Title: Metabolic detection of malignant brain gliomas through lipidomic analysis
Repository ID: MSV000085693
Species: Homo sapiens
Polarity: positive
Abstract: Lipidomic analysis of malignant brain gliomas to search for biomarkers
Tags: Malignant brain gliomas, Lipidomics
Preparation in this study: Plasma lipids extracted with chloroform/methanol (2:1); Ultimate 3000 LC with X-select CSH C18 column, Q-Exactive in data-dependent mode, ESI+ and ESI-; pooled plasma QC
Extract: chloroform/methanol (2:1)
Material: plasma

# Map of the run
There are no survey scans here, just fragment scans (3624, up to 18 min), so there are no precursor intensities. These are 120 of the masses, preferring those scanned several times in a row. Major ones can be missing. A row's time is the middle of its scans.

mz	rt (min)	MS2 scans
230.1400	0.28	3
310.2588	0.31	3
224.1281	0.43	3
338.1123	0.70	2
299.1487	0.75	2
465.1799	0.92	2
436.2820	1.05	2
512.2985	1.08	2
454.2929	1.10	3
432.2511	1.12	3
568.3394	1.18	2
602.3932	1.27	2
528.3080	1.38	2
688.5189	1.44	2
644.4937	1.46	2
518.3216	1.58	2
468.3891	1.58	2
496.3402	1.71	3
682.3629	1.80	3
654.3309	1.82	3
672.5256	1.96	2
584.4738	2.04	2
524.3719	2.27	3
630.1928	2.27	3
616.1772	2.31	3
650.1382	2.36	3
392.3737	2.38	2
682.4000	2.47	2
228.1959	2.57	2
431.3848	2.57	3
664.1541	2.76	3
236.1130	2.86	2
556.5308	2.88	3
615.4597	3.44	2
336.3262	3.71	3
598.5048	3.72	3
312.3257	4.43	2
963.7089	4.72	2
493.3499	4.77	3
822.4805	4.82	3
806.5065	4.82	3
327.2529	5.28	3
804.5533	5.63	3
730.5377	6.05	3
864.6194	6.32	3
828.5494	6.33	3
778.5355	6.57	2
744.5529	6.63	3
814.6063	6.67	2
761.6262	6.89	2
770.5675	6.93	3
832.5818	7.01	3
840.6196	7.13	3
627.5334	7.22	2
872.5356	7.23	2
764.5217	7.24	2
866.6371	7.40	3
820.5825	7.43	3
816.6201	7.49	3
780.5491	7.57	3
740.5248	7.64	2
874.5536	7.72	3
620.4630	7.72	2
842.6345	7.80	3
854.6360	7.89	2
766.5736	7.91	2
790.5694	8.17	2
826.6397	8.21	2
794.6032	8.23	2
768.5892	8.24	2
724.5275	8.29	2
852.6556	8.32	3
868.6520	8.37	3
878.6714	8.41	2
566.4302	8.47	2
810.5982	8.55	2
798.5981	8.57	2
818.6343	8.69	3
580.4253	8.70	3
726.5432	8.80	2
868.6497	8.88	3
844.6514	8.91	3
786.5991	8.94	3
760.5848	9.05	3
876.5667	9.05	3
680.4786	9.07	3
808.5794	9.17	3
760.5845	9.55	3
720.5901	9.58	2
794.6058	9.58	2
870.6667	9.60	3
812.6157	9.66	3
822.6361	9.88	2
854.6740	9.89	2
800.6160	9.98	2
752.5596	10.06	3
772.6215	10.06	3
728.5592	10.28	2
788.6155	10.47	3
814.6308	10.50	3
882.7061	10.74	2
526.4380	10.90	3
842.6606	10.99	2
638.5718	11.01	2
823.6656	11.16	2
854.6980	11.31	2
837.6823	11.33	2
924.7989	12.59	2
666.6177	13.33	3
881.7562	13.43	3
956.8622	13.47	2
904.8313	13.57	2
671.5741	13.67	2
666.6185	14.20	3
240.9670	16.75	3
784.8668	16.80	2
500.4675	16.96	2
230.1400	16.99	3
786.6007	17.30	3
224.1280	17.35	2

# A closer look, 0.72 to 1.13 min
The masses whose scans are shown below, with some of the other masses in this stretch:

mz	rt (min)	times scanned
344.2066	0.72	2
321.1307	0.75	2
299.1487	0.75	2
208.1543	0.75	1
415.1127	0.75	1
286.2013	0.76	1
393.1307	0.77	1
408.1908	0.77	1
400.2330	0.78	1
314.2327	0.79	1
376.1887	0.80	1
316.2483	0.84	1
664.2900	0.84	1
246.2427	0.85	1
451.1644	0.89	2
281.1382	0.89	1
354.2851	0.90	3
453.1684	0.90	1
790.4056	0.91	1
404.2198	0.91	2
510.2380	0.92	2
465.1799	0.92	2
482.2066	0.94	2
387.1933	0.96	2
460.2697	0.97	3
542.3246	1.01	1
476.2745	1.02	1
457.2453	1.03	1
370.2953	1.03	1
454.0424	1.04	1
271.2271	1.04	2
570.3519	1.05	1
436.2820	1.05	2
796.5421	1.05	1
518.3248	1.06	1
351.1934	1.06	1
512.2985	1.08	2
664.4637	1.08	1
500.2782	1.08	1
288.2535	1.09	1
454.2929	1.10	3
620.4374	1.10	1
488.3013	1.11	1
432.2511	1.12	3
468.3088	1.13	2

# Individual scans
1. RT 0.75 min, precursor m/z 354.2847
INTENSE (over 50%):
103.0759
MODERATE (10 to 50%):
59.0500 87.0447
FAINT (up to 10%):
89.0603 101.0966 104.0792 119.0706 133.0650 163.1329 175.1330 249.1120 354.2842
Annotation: Peaks explained: 175.1330 C9H19O3+, 133.0650 C9H9O+, 103.0759 C5H11O2+, 87.0447 C4H7O2+, 59.0500 C3H7O+. Ion C17H40NO6+, likely [M+NH4]+ of C17H36O6; structure open. Confidence 0.94. Class: Organooxygen compounds.
Possible structures for C17H36O6 [M+NH4]+ (probability):
  CCCCOCCOCCOCOCCOCCOCCCC (0.42)
  none of these (0.58)

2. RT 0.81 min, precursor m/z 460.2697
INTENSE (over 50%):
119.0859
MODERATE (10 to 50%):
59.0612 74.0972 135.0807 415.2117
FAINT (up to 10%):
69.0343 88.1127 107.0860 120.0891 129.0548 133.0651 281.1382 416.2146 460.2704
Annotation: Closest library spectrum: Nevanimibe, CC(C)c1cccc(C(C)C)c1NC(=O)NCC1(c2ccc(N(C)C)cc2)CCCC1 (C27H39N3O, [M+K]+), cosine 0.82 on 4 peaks; too weak to name it. Formula: undetermined. Small ions: 119.0859 C9H11+, 107.0860 C8H11+, 74.0972 C4H12N+, 59.0612 C2H7N2+.

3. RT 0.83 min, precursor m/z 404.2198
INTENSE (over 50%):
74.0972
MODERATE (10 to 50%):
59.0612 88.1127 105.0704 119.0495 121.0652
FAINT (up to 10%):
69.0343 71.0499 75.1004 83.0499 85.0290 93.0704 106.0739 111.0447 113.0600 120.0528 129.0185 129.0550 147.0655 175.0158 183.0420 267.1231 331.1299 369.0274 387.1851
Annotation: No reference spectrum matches. Formula: undetermined. Small ions: 105.0704 C8H9+, 88.1127 C5H14N+, 74.0972 C4H12N+, 69.0343 C4H5O+, 59.0612 C2H7N2+.

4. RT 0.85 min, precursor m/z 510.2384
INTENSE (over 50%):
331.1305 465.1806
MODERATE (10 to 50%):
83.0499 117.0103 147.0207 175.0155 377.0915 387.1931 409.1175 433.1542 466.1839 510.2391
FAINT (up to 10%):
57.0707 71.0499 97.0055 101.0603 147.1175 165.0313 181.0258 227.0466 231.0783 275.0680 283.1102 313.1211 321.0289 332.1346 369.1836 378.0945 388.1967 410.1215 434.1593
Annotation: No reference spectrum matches. Formula: undetermined. Losses from the precursor: C2H7N to 465.1806. Small ions: 83.0499 C5H7O+, 57.0707 C4H9+.

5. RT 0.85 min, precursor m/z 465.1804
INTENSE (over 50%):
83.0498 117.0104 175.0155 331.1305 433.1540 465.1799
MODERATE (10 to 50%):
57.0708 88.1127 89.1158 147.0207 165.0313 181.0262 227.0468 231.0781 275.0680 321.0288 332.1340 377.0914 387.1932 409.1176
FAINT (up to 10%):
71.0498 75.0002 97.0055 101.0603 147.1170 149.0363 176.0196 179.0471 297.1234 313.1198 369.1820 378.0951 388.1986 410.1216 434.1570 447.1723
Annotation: Tentative composition C20H35O8P2+. This ion alone may not settle the call. Confidence 0.70.

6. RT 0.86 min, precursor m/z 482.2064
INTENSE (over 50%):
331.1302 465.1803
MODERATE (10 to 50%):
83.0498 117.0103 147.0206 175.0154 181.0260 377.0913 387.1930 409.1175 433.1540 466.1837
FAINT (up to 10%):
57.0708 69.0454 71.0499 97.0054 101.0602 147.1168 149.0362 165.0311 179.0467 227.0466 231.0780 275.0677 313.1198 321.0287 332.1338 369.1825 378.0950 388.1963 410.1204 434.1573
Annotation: Tentative composition C20H38NO8P2+. Confidence 0.72.

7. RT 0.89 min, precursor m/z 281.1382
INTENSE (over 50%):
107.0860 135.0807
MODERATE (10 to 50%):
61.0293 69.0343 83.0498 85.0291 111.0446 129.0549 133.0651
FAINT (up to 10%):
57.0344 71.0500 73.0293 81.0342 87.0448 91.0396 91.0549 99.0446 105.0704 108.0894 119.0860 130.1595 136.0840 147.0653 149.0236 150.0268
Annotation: Assigned product ions: 135.0807 C9H11O+, 133.0651 C9H9O+, 107.0860 C8H11+, 69.0343 C4H5O+. The ion is C15H21O5+. Confidence 0.99.

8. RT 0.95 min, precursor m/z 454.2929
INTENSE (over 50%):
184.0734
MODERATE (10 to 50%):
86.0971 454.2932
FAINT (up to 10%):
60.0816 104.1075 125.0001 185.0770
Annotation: Fragments: 184.0734 C5H15NO4P+, 125.0001 C2H6O4P+, 86.0971 C5H12N+. Fragments are those of a lysophosphatidylcholine. Mass fits LPC 13:0, C21H44NO7P, as [M+H]+. Branching and the place of the chain on the backbone are not determined.

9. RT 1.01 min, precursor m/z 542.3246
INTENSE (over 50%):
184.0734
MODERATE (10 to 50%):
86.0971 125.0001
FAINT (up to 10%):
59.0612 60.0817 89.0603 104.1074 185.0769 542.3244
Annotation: Fragments are those of a lysophosphatidylcholine. Mass fits LPC 20:5, C28H48NO7P, as [M+H]+.

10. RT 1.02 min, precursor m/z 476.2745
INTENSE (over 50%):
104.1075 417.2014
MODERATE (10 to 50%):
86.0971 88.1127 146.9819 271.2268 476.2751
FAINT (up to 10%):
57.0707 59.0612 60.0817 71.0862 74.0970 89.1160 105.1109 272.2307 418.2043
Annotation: Appears at about the same time as scan 8, and together they fit one molecule, C21H44NO7P, as [M+H]+ there and [M+Na]+ here. That would make the ion C21H44NNaO7P+.

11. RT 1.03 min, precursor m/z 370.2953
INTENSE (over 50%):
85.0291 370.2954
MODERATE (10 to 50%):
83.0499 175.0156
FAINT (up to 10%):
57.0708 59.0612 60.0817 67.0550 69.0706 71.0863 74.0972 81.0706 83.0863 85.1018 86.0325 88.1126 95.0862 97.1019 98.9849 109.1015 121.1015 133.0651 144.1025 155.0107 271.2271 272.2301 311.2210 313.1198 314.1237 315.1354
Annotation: Fragment formulas: 271.2271 C16H31O3+, 85.0291 C4H5O2+, 83.0499 C5H7O+, 60.0817 C3H10N+. Fragments are those of a acylcarnitine. Mass fits CAR 14:1, C21H39NO4, as [M+H]+.

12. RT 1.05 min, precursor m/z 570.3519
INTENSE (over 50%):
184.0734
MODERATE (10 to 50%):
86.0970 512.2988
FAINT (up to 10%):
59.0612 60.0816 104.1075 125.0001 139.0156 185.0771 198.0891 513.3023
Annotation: Assigned product ions: 184.0734 C5H15NO4P+, 86.0970 C5H12N+. Fragments are those of a lysophosphatidylcholine. Mass fits LPC 22:5, C30H52NO7P, as [M+H]+.

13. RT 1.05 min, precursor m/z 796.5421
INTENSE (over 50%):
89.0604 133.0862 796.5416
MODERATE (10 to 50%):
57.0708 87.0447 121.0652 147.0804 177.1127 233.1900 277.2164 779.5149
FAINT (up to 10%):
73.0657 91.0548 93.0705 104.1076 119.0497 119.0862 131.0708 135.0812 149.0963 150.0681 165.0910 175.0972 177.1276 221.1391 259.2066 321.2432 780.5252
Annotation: Ion C40H78NO14+, likely [M+NH4]+ of C40H74O14; structure open. Confidence 0.97. Class: Benzene and substituted derivatives.
Possible structures for C40H74O14 [M+NH4]+ (probability):
  Triton X-100.13, CC(C)(C)CC(C)(C)c1ccc(OCCOCCOCCOCCOCCOCCOCCOCCOCCOCCOCCOCCOCCO)cc1 (0.48)
  CCCCCCCCc1ccc(OCCOCCOCCOCCOCCOCCOCCOCCOCCOCCOCCOCCOCCO)cc1 (0.15)
  none of these (0.37)

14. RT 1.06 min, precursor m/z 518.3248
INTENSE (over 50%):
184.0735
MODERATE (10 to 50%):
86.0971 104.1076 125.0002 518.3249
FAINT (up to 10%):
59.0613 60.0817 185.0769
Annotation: lysophosphatidylcholine; LPC 18:3; C26H48NO7P; [M+H]+.

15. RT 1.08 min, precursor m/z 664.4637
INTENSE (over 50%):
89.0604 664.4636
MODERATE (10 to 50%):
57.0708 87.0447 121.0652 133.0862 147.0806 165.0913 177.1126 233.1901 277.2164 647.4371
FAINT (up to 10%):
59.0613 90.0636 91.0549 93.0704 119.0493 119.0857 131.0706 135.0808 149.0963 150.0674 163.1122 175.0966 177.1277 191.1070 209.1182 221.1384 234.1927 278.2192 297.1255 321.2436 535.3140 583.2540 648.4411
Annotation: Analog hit: Nonoxynol-9 | CCCCCCCCCc1ccc(OCCOCCOCCOCCOCCOCCOCCOCCOCCO)cc1 | [M+NH4]+ | delta +30.0106 | +CH2O. 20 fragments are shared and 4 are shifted. That gives C34H62O11 ([M+NH4]+). Treat the relationship as a lead only.

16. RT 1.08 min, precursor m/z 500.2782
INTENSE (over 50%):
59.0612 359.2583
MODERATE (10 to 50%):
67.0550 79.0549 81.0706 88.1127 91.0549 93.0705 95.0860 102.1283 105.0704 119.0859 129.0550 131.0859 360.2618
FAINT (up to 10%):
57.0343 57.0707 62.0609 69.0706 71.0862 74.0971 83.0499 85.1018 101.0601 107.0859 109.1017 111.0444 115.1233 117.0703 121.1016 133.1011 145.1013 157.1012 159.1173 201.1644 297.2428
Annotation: Lipid: LPE 20:5 (C25H42NO7P, [M+H]+).

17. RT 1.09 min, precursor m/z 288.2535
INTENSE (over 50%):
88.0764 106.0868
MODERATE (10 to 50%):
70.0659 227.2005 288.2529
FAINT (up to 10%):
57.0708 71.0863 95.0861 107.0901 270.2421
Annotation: Assigned product ions: 227.2005 C14H27O2+, 106.0868 C4H12NO2+, 88.0764 C4H10NO+. [M+H]+ of Lauryl diethanolamide (C16H33NO3); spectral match. CCCCCCCCCCCC(=O)N(CCO)CCO Chain, branch and double-bond positions are not determined.

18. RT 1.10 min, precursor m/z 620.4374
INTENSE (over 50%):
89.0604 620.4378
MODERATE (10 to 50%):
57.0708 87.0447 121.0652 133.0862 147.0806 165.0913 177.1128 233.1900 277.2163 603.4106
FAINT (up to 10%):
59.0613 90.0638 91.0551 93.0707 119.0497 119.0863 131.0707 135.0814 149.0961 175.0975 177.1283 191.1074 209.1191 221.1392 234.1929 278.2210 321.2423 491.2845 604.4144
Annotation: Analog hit: Nonoxynol-9 | CCCCCCCCCc1ccc(OCCOCCOCCOCCOCCOCCOCCOCCOCCO)cc1 | [M+NH4]+ | delta -14.0157 | -CH2. 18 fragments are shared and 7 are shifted. Ion C32H62NO10+, neutral C32H58O10. Suggests one CH2 fewer (demethylated form or lower homolog). The formula is firmer than the structure.

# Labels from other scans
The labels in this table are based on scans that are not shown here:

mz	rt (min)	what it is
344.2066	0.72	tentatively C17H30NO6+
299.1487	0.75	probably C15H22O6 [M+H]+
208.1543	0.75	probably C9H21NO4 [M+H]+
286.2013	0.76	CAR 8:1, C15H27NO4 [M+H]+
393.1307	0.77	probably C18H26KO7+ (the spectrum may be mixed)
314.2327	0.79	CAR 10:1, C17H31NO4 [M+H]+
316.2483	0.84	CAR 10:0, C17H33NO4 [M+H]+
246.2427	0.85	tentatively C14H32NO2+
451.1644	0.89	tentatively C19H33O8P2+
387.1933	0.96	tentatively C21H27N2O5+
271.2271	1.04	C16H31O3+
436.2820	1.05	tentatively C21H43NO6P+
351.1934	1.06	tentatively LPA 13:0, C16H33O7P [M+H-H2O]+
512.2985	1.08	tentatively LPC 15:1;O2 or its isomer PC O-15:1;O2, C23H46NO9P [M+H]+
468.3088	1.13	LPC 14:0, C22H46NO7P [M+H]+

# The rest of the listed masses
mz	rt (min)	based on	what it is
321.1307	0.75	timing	probably [M+Na]+ of the molecule that gives 299.1487 (C15H22O6)
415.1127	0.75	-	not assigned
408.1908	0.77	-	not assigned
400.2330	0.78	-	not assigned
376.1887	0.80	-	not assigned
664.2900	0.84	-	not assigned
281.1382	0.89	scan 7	C15H21O5+
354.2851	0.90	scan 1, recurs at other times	probably C17H36O6 [M+NH4]+ (perhaps background, or a peak's tail)
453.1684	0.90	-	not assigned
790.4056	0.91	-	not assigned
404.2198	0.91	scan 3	not assigned
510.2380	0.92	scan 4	not assigned
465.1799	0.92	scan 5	tentatively C20H35O8P2+
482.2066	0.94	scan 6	tentatively C20H38NO8P2+
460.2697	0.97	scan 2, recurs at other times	not assigned (perhaps background, or a peak's tail)
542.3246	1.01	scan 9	LPC 20:5, C28H48NO7P [M+H]+
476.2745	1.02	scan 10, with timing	probably [M+Na]+ of the molecule that gives 454.2929 (LPC 13:0)
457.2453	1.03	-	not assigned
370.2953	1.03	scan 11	CAR 14:1, C21H39NO4 [M+H]+
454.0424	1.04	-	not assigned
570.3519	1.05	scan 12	LPC 22:5, C30H52NO7P [M+H]+
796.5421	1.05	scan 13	probably C40H74O14 [M+NH4]+, in a PEG-type series, so probably a contaminant
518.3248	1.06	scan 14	LPC 18:3, C26H48NO7P [M+H]+
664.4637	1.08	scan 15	probably C34H62O11 [M+NH4]+, in a PEG-type series, so probably a contaminant
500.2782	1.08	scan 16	LPE 20:5, C25H42NO7P [M+H]+
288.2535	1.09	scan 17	putatively Lauryl diethanolamide or an isomer, C16H33NO3 [M+H]+, usually a lab contaminant
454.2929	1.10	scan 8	LPC 13:0, C21H44NO7P [M+H]+
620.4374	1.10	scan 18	probably C32H58O10 [M+NH4]+, in a PEG-type series, so probably a contaminant
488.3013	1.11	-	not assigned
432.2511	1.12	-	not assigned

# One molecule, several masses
- At 0.75 min, 2 masses probably come from one molecule, C15H22O6: 299.1487 [M+H]+ and 321.1307 [M+Na]+.
- At 1.10 min, 2 masses probably come from one molecule, LPC 13:0 (C21H44NO7P): 454.2929 [M+H]+ and 476.2745 [M+Na]+.